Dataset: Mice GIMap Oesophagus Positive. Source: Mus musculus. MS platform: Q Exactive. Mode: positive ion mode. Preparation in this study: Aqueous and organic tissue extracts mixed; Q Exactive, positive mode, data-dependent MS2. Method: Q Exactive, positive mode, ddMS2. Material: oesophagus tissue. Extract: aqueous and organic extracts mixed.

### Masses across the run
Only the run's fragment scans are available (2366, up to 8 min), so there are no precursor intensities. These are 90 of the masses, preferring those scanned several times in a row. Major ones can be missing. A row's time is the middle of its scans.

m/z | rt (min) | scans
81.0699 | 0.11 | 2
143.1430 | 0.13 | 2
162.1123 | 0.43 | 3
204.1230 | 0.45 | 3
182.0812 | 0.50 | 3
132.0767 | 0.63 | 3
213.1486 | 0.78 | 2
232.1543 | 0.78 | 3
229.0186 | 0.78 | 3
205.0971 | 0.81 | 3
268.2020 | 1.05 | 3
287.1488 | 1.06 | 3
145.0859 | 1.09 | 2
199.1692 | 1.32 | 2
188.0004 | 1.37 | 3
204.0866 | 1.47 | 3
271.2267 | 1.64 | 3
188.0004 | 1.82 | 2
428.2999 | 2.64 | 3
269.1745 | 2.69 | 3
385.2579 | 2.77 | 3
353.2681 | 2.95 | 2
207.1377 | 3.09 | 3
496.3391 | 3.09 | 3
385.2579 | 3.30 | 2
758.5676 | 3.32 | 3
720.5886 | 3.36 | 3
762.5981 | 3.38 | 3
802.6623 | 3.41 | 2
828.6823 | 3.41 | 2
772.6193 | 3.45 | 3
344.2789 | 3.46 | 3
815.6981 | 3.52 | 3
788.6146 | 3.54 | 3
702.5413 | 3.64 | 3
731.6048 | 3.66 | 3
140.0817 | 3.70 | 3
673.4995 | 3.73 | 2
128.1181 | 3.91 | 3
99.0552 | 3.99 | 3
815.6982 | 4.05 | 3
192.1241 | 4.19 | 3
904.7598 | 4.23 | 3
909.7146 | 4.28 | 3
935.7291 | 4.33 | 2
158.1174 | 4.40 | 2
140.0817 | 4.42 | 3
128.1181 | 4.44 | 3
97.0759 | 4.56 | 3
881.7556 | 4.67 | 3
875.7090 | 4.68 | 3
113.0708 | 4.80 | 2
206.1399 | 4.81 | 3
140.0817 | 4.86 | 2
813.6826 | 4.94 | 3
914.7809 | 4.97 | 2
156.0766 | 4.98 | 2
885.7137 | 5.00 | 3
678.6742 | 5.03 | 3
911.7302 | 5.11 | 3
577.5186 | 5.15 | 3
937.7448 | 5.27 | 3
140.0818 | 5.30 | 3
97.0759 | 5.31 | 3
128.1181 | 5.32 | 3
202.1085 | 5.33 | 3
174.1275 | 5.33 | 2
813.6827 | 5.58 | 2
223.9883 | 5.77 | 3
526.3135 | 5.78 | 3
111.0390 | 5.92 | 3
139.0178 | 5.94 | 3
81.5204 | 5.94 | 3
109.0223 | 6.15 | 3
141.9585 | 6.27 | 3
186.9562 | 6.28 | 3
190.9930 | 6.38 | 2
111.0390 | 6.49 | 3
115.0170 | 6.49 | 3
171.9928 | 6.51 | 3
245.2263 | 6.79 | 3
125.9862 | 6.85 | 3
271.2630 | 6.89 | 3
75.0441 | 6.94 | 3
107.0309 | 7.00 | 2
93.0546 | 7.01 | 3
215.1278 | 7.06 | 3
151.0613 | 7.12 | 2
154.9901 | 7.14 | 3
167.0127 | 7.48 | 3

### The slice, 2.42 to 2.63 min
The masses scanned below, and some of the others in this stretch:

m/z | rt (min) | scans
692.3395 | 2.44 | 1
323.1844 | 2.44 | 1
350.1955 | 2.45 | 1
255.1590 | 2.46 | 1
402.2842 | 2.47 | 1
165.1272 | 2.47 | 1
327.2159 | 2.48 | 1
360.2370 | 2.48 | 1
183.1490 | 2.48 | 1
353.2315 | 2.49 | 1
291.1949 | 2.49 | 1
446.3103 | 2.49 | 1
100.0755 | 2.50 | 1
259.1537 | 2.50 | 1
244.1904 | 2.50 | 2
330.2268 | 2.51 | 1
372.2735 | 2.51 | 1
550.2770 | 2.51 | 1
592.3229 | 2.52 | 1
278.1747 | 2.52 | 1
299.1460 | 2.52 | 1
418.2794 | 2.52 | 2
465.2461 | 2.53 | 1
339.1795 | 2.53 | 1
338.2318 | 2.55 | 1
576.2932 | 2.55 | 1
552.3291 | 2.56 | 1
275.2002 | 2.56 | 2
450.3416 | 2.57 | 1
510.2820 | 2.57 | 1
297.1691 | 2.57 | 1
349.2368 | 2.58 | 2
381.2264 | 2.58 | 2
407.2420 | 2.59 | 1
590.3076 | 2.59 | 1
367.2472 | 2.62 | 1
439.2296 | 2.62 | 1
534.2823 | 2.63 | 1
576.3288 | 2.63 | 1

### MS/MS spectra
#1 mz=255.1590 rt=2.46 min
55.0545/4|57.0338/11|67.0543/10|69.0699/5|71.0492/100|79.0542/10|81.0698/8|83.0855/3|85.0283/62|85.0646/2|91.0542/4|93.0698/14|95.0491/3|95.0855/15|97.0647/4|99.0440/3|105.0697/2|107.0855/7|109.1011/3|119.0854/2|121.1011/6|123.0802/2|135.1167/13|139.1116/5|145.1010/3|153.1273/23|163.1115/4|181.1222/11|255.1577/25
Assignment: Ion formula C14H23O4+; adduct and structure open. Confidence 0.96.
Peaks:
  57.0338 = C3H5O+
  67.0543 = C5H7+
  69.0699 = C5H9+
  71.0492 = C4H7O+
  79.0542 = C6H7+
  81.0698 = C6H9+
  85.0283 = C4H5O2+
  91.0542 = C7H7+
  93.0698 = C7H9+
  95.0855 = C7H11+
  97.0647 = C6H9O+
  107.0855 = C8H11+
  135.1167 = C10H15+
  139.1116 = C9H15O+
  153.1273 = C10H17O+
  181.1222 = C11H17O2+ (loss of C3H6O2)
  255.1577 = C14H23O4+ precursor

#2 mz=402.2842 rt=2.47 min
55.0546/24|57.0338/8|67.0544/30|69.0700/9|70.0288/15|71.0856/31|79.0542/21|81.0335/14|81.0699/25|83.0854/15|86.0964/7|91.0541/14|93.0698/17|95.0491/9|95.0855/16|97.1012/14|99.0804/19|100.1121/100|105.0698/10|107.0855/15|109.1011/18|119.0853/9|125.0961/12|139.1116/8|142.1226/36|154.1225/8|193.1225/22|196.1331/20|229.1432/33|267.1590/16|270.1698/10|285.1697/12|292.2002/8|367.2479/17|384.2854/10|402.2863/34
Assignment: Losses from the precursor: H2O + NH3 to 367.2479. Candidate ion formulas, none certain: C21H40NO6+ 0.83. Under C21H40NO6+: assigned ions: 367.2479 C21H35O5+, 285.1697 C15H25O5+, 270.1698 C14H24NO4+, 229.1432 C12H21O4+, 196.1331 C11H18NO2+, 193.1225 C12H17O2+, 154.1225 C9H16NO+, 139.1116 C9H15O+, 125.0961 C8H13O+, 119.0853 C9H11+, 109.1011 C8H13+, 107.0855 C8H11+, 105.0698 C8H9+, 99.0804 C6H11O+, 97.1012 C7H13+, 95.0855 C7H11+, 95.0491 C6H7O+, 93.0698 C7H9+, 91.0541 C7H7+, 83.0854 C6H11+, 81.0699 C6H9+, 81.0335 C5H5O+, 79.0542 C6H7+, 71.0856 C5H11+, 69.0700 C5H9+, 67.0544 C5H7+, 57.0338 C3H5O+, 55.0546 C4H7+. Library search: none.

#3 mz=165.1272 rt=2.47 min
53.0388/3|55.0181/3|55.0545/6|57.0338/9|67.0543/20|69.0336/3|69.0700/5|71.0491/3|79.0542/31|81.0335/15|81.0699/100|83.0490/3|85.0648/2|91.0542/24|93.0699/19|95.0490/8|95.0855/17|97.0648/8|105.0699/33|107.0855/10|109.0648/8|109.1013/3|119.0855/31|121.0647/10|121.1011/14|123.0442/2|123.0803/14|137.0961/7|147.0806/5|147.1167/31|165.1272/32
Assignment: Ion formula C11H17O+; adduct and structure open. Confidence 1.00.
Peaks:
  55.0545 = C4H7+
  57.0338 = C3H5O+
  67.0543 = C5H7+ (loss of C6H10O)
  69.0700 = C5H9+ (loss of C6H8O)
  79.0542 = C6H7+ (loss of C5H10O)
  81.0335 = C5H5O+ (loss of C6H12)
  81.0699 = C6H9+ (loss of C5H8O)
  91.0542 = C7H7+ (loss of C4H10O)
  93.0699 = C7H9+ (loss of C4H8O)
  95.0490 = C6H7O+ (loss of C5H10)
  95.0855 = C7H11+ (loss of C4H6O)
  97.0648 = C6H9O+ (loss of C5H8)
  105.0699 = C8H9+ (loss of C3H8O)
  107.0855 = C8H11+ (loss of C3H6O)
  109.0648 = C7H9O+ (loss of C4H8)
  119.0855 = C9H11+ (loss of C2H6O)
  121.0647 = C8H9O+ (loss of C3H8)
  123.0803 = C8H11O+ (loss of C3H6)
  137.0961 = C9H13O+ (loss of C2H4)
  147.1167 = C11H15+ (loss of H2O)
  165.1272 = C11H17O+ precursor

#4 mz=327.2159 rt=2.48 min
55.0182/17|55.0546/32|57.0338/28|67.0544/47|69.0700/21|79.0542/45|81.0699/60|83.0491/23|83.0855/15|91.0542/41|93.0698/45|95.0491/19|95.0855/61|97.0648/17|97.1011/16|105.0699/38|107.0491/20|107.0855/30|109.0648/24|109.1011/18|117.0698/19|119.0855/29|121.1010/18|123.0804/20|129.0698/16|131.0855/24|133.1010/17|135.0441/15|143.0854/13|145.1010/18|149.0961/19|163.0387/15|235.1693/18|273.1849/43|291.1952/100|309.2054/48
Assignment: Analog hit: FA 18:2;O3 | [M+H-H2O]+ | delta +15.9949 | +O. (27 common, 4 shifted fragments) That gives C18H31O5+. The scaffold is a hypothesis.
Peaks:
  55.0546 = C4H7+
  67.0544 = C5H7+
  69.0700 = C5H9+
  79.0542 = C6H7+
  81.0699 = C6H9+
  83.0491 = C5H7O+
  83.0855 = C6H11+
  91.0542 = C7H7+
  93.0698 = C7H9+
  95.0491 = C6H7O+
  95.0855 = C7H11+
  97.0648 = C6H9O+
  97.1011 = C7H13+
  105.0699 = C8H9+
  107.0491 = C7H7O+
  107.0855 = C8H11+
  109.0648 = C7H9O+
  109.1011 = C8H13+
  117.0698 = C9H9+
  119.0855 = C9H11+
  123.0804 = C8H11O+
  131.0855 = C10H11+
  133.1010 = C10H13+
  145.1010 = C11H13+
  149.0961 = C10H13O+
  235.1693 = C15H23O2+ (loss of C3H8O3)
  273.1849 = C18H25O2+ (loss of 3 H2O)
  291.1952 = C18H27O3+ (loss of 2 H2O)
  309.2054 = C18H29O4+ (loss of H2O)

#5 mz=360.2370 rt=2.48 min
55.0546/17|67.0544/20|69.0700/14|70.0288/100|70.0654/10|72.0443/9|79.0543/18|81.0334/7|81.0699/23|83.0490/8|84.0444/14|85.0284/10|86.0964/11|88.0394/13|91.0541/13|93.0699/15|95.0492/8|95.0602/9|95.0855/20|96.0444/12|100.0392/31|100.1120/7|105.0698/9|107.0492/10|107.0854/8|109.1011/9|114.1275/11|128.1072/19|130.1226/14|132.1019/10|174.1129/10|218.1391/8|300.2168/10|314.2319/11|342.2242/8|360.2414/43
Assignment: Ion formula probably C18H34NO6+. Confidence 0.59.
Peaks:
  55.0546 = C4H7+
  67.0544 = C5H7+
  69.0700 = C5H9+
  70.0288 = C3H4NO+
  70.0654 = C4H8N+
  72.0443 = C3H6NO+
  79.0543 = C6H7+
  81.0334 = C5H5O+
  81.0699 = C6H9+
  83.0490 = C5H7O+
  84.0444 = C4H6NO+
  85.0284 = C4H5O2+
  86.0964 = C5H12N+
  88.0394 = C3H6NO2+
  91.0541 = C7H7+
  93.0699 = C7H9+
  95.0492 = C6H7O+
  95.0855 = C7H11+
  96.0444 = C5H6NO+
  100.0392 = C4H6NO2+
  100.1120 = C6H14N+
  105.0698 = C8H9+
  107.0492 = C7H7O+
  107.0854 = C8H11+
  109.1011 = C8H13+
  114.1275 = C7H16N+
  128.1072 = C7H14NO+
  130.1226 = C7H16NO+
  132.1019 = C6H14NO2+
  174.1129 = C8H16NO3+
  218.1391 = C10H20NO4+
  300.2168 = C16H30NO4+ (loss of C2H4O2)
  314.2319 = C17H32NO4+ (loss of CH2O2)
  360.2414 = C18H34NO6+ precursor

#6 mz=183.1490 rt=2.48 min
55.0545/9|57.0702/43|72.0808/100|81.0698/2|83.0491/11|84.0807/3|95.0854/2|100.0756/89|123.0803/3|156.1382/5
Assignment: Ion formula C10H19N2O+; adduct and structure open. Confidence 1.00.
Peaks:
  55.0545 = C4H7+
  57.0702 = C4H9+
  72.0808 = C4H10N+
  83.0491 = C5H7O+
  100.0756 = C5H10NO+ (loss of C5H9N)
  156.1382 = C9H18NO+ (loss of HCN)

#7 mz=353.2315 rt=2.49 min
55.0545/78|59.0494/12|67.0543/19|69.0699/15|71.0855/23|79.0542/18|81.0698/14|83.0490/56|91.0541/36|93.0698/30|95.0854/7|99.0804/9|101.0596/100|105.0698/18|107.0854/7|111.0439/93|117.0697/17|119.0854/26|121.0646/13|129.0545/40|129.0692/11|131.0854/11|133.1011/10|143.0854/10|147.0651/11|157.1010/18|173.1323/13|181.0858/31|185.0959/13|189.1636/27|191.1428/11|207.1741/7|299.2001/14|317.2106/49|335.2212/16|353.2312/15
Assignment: Ion formula C20H33O5+; adduct and structure open. Confidence 1.00.
Peaks:
  55.0545 = C4H7+
  59.0494 = C3H7O+
  67.0543 = C5H7+
  69.0699 = C5H9+
  71.0855 = C5H11+
  79.0542 = C6H7+
  81.0698 = C6H9+
  83.0490 = C5H7O+
  91.0541 = C7H7+
  93.0698 = C7H9+
  95.0854 = C7H11+
  99.0804 = C6H11O+
  101.0596 = C5H9O2+
  105.0698 = C8H9+
  107.0854 = C8H11+
  111.0439 = C6H7O2+
  117.0697 = C9H9+
  119.0854 = C9H11+
  121.0646 = C8H9O+
  129.0545 = C6H9O3+
  129.0692 = C10H9+
  131.0854 = C10H11+
  133.1011 = C10H13+
  143.0854 = C11H11+
  147.0651 = C6H11O4+
  157.1010 = C12H13+
  173.1323 = C13H17+
  181.0858 = C10H13O3+
  185.0959 = C13H13O+
  189.1636 = C14H21+
  191.1428 = C13H19O+
  207.1741 = C14H23O+
  299.2001 = C20H27O2+ (loss of 3 H2O)
  317.2106 = C20H29O3+ (loss of 2 H2O)
  335.2212 = C20H31O4+ (loss of H2O)
  353.2312 = C20H33O5+ precursor

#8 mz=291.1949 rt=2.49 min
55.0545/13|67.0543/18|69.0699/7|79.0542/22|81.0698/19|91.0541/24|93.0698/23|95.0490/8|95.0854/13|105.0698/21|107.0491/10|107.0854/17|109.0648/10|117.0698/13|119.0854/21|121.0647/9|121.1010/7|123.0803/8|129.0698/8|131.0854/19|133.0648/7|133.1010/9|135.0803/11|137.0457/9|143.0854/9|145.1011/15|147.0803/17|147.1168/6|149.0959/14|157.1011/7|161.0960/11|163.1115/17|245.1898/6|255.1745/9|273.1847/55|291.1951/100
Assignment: Ion formula C18H27O3+; adduct and structure open. Confidence 1.00.
Peaks:
  55.0545 = C4H7+
  67.0543 = C5H7+
  69.0699 = C5H9+
  79.0542 = C6H7+
  81.0698 = C6H9+
  91.0541 = C7H7+
  93.0698 = C7H9+
  95.0490 = C6H7O+
  95.0854 = C7H11+
  105.0698 = C8H9+
  107.0491 = C7H7O+
  107.0854 = C8H11+
  109.0648 = C7H9O+
  117.0698 = C9H9+
  119.0854 = C9H11+
  121.0647 = C8H9O+
  123.0803 = C8H11O+
  129.0698 = C10H9+
  131.0854 = C10H11+
  133.0648 = C9H9O+
  133.1010 = C10H13+
  135.0803 = C9H11O+
  143.0854 = C11H11+
  145.1011 = C11H13+
  147.0803 = C10H11O+
  147.1168 = C11H15+
  149.0959 = C10H13O+
  157.1011 = C12H13+
  161.0960 = C11H13O+
  163.1115 = C11H15O+
  245.1898 = C17H25O+ (loss of CH2O2)
  255.1745 = C18H23O+ (loss of 2 H2O)
  273.1847 = C18H25O2+ (loss of H2O)
  291.1951 = C18H27O3+ precursor

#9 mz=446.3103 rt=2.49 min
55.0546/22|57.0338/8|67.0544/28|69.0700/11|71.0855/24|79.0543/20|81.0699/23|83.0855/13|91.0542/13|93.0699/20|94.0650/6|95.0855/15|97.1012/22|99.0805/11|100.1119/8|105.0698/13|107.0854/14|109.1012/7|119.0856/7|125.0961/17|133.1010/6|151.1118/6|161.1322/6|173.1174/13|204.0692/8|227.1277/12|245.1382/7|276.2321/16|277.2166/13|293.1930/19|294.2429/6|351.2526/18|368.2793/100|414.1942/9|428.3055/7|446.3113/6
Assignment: Ion formula probably C23H44NO7+. Another ion of the same compound would help confirm this. Confidence 0.73.
Peaks:
  55.0546 = C4H7+
  57.0338 = C3H5O+
  67.0544 = C5H7+
  69.0700 = C5H9+
  71.0855 = C5H11+
  79.0543 = C6H7+
  81.0699 = C6H9+
  83.0855 = C6H11+
  91.0542 = C7H7+
  93.0699 = C7H9+
  94.0650 = C6H8N+
  95.0855 = C7H11+
  97.1012 = C7H13+
  99.0805 = C6H11O+
  100.1119 = C6H14N+
  105.0698 = C8H9+
  107.0854 = C8H11+
  109.1012 = C8H13+
  119.0856 = C9H11+
  125.0961 = C8H13O+
  133.1010 = C10H13+
  151.1118 = C10H15O+
  161.1322 = C12H17+
  173.1174 = C9H17O3+
  227.1277 = C12H19O4+
  245.1382 = C12H21O5+
  294.2429 = C18H32NO2+
  351.2526 = C21H35O4+
  368.2793 = C21H38NO4+ (loss of C2H6O3)
  446.3113 = C23H44NO7+ precursor

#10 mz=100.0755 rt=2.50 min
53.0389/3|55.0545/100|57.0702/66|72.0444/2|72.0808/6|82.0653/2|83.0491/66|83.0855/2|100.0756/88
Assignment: Ion formula C5H10NO+; adduct and structure open. Confidence 1.00.
Peaks:
  55.0545 = C4H7+ (loss of CH3NO)
  57.0702 = C4H9+ (loss of HNCO)
  72.0808 = C4H10N+ (loss of CO)
  83.0491 = C5H7O+ (loss of NH3)
  100.0756 = C5H10NO+ precursor

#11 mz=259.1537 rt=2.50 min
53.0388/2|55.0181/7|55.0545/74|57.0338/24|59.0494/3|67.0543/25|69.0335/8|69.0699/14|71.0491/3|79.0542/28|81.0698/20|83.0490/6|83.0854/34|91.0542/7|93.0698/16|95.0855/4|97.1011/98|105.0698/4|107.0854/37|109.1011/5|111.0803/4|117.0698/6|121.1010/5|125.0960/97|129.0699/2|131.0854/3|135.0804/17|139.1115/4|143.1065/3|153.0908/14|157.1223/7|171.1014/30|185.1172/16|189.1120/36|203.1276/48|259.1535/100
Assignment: Ion C13H23O5+, likely [M+H]+ of C13H22O5; structure open. Confidence 0.87.
Candidates for C13H22O5 [M+H]+, with the chance of each:
  COC(=O)CCCCCCCC(=O)OCC1CO1 (in silico) (0.05)
  9-[(3-methyloxiran-2-yl)methoxy]-9-oxononanoic acid, CC1OC1COC(=O)CCCCCCCC(=O)O (0.04)
  10-(oxiran-2-ylmethoxy)-10-oxodecanoic acid, O=C(O)CCCCCCCCC(=O)OCC1CO1 (0.03)
  not listed (0.88)
Peaks:
  55.0181 = C3H3O+
  55.0545 = C4H7+
  57.0338 = C3H5O+
  67.0543 = C5H7+
  69.0335 = C4H5O+
  69.0699 = C5H9+
  79.0542 = C6H7+
  81.0698 = C6H9+
  83.0490 = C5H7O+
  83.0854 = C6H11+
  91.0542 = C7H7+
  93.0698 = C7H9+
  95.0855 = C7H11+
  97.1011 = C7H13+
  105.0698 = C8H9+
  107.0854 = C8H11+
  109.1011 = C8H13+
  117.0698 = C9H9+
  125.0960 = C8H13O+
  135.0804 = C9H11O+
  153.0908 = C9H13O2+
  157.1223 = C9H17O2+
  171.1014 = C9H15O3+ (loss of C4H8O2)
  185.1172 = C10H17O3+ (loss of C3H6O2)
  189.1120 = C9H17O4+ (loss of C4H6O)
  203.1276 = C10H19O4+ (loss of C3H4O)
  259.1535 = C13H23O5+ precursor

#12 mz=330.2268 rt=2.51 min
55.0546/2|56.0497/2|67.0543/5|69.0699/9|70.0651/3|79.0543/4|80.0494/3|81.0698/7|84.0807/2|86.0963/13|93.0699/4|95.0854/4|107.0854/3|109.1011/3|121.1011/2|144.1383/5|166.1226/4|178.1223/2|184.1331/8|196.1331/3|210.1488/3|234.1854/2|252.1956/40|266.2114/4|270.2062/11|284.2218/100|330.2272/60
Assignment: Ion C17H32NO5+, likely [M+H]+ of C17H31NO5; structure open. Confidence 0.96.
Peaks:
  67.0543 = C5H7+
  69.0699 = C5H9+
  81.0698 = C6H9+
  86.0963 = C5H12N+
  95.0854 = C7H11+
  144.1383 = C8H18NO+
  184.1331 = C10H18NO2+
  252.1956 = C15H26NO2+ (loss of C2H6O3)
  266.2114 = C16H28NO2+ (loss of CH2O2 + H2O)
  270.2062 = C15H28NO3+ (loss of C2H4O2)
  284.2218 = C16H30NO3+ (loss of CH2O2)
  330.2272 = C17H32NO5+ precursor

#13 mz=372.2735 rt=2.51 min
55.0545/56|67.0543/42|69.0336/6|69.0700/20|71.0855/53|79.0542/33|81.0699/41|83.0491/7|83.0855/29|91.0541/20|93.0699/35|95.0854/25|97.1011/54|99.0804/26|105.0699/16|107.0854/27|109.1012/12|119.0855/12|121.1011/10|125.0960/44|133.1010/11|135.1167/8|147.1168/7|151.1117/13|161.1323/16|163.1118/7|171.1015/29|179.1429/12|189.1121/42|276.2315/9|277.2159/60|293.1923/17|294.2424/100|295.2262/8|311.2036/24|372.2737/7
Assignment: Ion C20H38NO5+, likely [M+H]+ of C20H37NO5; structure open. Confidence 0.78.
Peaks:
  55.0545 = C4H7+
  67.0543 = C5H7+
  69.0336 = C4H5O+
  69.0700 = C5H9+
  71.0855 = C5H11+
  79.0542 = C6H7+
  81.0699 = C6H9+
  83.0491 = C5H7O+
  83.0855 = C6H11+
  91.0541 = C7H7+
  93.0699 = C7H9+
  95.0854 = C7H11+
  97.1011 = C7H13+
  99.0804 = C6H11O+
  105.0699 = C8H9+
  107.0854 = C8H11+
  109.1012 = C8H13+
  119.0855 = C9H11+
  125.0960 = C8H13O+
  133.1010 = C10H13+
  135.1167 = C10H15+
  147.1168 = C11H15+
  151.1117 = C10H15O+
  161.1323 = C12H17+
  163.1118 = C11H15O+
  171.1015 = C9H15O3+
  179.1429 = C12H19O+
  189.1121 = C9H17O4+
  276.2315 = C18H30NO+
  277.2159 = C18H29O2+
  294.2424 = C18H32NO2+ (loss of C2H6O3)
  295.2262 = C18H31O3+ (loss of C2H7NO2)
  372.2737 = C20H38NO5+ precursor

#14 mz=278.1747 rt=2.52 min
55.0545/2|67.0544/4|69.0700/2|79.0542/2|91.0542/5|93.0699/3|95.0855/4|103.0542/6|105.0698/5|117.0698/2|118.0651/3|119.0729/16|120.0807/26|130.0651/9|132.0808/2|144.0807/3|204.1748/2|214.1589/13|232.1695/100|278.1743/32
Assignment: Ion C16H24NO3+, likely [M+H]+ of C16H23NO3; structure open. Confidence 0.99. Likely class: Carboxylic acids and derivatives.
Candidates for C16H23NO3 [M+H]+, with the chance of each:
  CCCCCC(=O)CNC(Cc1ccccc1)C(=O)O (in silico) (0.18)
  not listed (0.82)
Peaks:
  91.0542 = C7H7+
  95.0855 = C7H11+
  103.0542 = C8H7+
  105.0698 = C8H9+
  119.0729 = C8H9N+•
  120.0807 = C8H10N+
  130.0651 = C9H8N+
  214.1589 = C15H20N+ (loss of CH2O2 + H2O)
  232.1695 = C15H22NO+ (loss of CH2O2)
  278.1743 = C16H24NO3+ precursor

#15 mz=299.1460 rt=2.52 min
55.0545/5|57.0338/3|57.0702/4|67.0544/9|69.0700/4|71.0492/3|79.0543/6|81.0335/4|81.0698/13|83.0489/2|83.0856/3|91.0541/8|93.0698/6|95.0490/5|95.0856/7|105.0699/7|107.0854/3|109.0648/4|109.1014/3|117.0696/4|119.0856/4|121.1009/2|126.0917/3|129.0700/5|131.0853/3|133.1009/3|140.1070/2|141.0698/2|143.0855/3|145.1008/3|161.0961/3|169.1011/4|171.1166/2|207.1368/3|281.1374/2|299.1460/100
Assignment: Low-mass fragments fit 171.1166 C13H15+, 169.1011 C13H13+, 145.1008 C11H13+, 143.0855 C11H11+, 141.0698 C11H9+, 140.1070 C8H14NO+, 133.1009 C10H13+, 131.0853 C10H11+, 129.0700 C10H9+, 119.0856 C9H11+, 117.0696 C9H9+, 109.1014 C8H13+, 109.0648 C7H9O+, 107.0854 C8H11+, 105.0699 C8H9+, 95.0856 C7H11+, 95.0490 C6H7O+, 93.0698 C7H9+, 91.0541 C7H7+, 83.0856 C6H11+, 83.0489 C5H7O+, 81.0698 C6H9+, 81.0335 C5H5O+, 79.0543 C6H7+, 71.0492 C4H7O+, 69.0700 C5H9+, 67.0544 C5H7+, 57.0702 C4H9+, 57.0338 C3H5O+, 55.0545 C4H7+. Possible markers: 91.0541 (benzyl or tropylium). Formula: undetermined. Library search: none.

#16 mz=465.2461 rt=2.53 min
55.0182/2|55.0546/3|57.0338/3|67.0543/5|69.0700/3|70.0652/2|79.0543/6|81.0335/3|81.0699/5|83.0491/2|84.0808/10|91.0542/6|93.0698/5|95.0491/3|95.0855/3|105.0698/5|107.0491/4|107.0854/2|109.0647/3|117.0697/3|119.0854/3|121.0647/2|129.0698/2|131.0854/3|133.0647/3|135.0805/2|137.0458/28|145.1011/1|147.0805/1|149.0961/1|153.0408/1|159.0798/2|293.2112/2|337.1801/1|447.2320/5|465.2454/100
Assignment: Low-mass fragments fit 145.1011 C11H13+, 137.0458 C5H5N4O+, 135.0805 C9H11O+, 131.0854 C10H11+, 129.0698 C10H9+, 121.0647 C8H9O+, 119.0854 C9H11+, 117.0697 C9H9+, 109.0647 C7H9O+, 107.0854 C8H11+, 107.0491 C7H7O+, 105.0698 C8H9+, 95.0855 C7H11+, 95.0491 C6H7O+, 93.0698 C7H9+, 91.0542 C7H7+, 84.0808 C5H10N+, 83.0491 C5H7O+, 81.0699 C6H9+, 81.0335 C5H5O+, 79.0543 C6H7+, 70.0652 C4H8N+, 69.0700 C5H9+, 67.0543 C5H7+, 57.0338 C3H5O+, 55.0546 C4H7+, 55.0182 C3H3O+. Possible markers: 91.0542 (benzyl or tropylium), 84.0808 (lysine or pipecolate immonium). Candidate ion formulas, none certain: C21H33N6O6+ 0.12. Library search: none.

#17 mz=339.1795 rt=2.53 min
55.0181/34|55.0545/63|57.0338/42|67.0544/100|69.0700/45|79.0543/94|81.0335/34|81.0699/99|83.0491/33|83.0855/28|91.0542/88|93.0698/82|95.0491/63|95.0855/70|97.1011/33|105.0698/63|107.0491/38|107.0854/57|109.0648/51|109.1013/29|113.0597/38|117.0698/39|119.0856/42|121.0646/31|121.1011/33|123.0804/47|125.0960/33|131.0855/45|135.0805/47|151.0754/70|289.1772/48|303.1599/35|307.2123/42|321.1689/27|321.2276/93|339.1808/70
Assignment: Ion formula C18H27O6+; adduct and structure open. Confidence 0.94.
Peaks:
  55.0181 = C3H3O+
  55.0545 = C4H7+
  57.0338 = C3H5O+
  67.0544 = C5H7+
  69.0700 = C5H9+
  79.0543 = C6H7+
  81.0335 = C5H5O+
  81.0699 = C6H9+
  83.0491 = C5H7O+
  83.0855 = C6H11+
  91.0542 = C7H7+
  93.0698 = C7H9+
  95.0491 = C6H7O+
  95.0855 = C7H11+
  97.1011 = C7H13+
  105.0698 = C8H9+
  107.0491 = C7H7O+
  107.0854 = C8H11+
  109.0648 = C7H9O+
  109.1013 = C8H13+
  113.0597 = C6H9O2+
  117.0698 = C9H9+
  119.0856 = C9H11+
  121.0646 = C8H9O+
  123.0804 = C8H11O+
  125.0960 = C8H13O+
  131.0855 = C10H11+
  135.0805 = C9H11O+
  151.0754 = C9H11O2+
  303.1599 = C18H23O4+ (loss of 2 H2O)
  321.1689 = C18H25O5+ (loss of H2O)
  339.1808 = C18H27O6+ precursor

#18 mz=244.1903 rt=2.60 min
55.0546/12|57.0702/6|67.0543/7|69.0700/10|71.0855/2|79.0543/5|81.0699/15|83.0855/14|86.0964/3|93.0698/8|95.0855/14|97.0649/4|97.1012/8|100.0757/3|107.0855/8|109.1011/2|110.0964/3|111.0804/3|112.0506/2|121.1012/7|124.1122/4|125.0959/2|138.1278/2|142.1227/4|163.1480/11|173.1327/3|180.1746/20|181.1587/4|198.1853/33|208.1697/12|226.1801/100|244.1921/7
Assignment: Ion C13H26NO3+, likely [M+H]+ of C13H25NO3; structure open. Confidence 0.98.
Candidates for C13H25NO3 [M+H]+, with the chance of each:
  13-amino-13-oxotridecanoic acid, NC(=O)CCCCCCCCCCCC(=O)O (in silico) (0.21)
  not listed (0.79)
Peaks:
  55.0546 = C4H7+
  57.0702 = C4H9+
  67.0543 = C5H7+
  69.0700 = C5H9+
  79.0543 = C6H7+
  81.0699 = C6H9+
  83.0855 = C6H11+
  93.0698 = C7H9+
  95.0855 = C7H11+
  97.1012 = C7H13+
  107.0855 = C8H11+
  163.1480 = C12H19+
  180.1746 = C12H22N+ (loss of CH2O2 + H2O)
  181.1587 = C12H21O+ (loss of CH5NO2)
  198.1853 = C12H24NO+ (loss of CH2O2)
  208.1697 = C13H22NO+ (loss of 2 H2O)
  226.1801 = C13H24NO2+ (loss of H2O)
  244.1921 = C13H26NO3+ precursor

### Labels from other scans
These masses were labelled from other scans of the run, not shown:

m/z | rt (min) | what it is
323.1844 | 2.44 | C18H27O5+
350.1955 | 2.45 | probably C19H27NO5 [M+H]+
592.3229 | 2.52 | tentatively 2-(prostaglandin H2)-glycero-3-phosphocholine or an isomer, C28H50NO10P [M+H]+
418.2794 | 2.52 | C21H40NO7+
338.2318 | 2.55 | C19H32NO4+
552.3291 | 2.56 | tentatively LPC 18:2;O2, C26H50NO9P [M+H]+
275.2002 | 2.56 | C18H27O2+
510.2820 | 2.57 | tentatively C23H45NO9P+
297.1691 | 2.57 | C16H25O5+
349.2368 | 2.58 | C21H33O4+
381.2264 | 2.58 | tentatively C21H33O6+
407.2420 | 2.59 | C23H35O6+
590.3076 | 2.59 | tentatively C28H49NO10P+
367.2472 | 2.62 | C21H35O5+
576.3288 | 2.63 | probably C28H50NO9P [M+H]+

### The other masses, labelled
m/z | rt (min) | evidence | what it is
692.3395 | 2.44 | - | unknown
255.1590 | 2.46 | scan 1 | C14H23O4+
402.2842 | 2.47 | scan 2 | unknown
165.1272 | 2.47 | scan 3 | C11H17O+
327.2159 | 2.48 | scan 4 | C18H31O5+
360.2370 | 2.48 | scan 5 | tentatively C18H34NO6+
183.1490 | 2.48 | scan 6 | C10H19N2O+
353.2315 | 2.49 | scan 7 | C20H33O5+
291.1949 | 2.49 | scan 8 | C18H27O3+
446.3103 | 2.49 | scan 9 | tentatively C23H44NO7+
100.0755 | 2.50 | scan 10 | C5H10NO+
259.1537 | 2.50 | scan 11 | probably C13H22O5 [M+H]+
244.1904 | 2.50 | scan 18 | probably C13H25NO3 [M+H]+
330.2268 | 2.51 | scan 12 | probably C17H31NO5 [M+H]+
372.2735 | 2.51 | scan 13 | probably C20H37NO5 [M+H]+
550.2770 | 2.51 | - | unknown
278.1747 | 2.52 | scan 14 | probably C16H23NO3 [M+H]+
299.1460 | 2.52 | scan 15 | unknown
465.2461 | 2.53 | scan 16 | unknown
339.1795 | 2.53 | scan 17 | C18H27O6+
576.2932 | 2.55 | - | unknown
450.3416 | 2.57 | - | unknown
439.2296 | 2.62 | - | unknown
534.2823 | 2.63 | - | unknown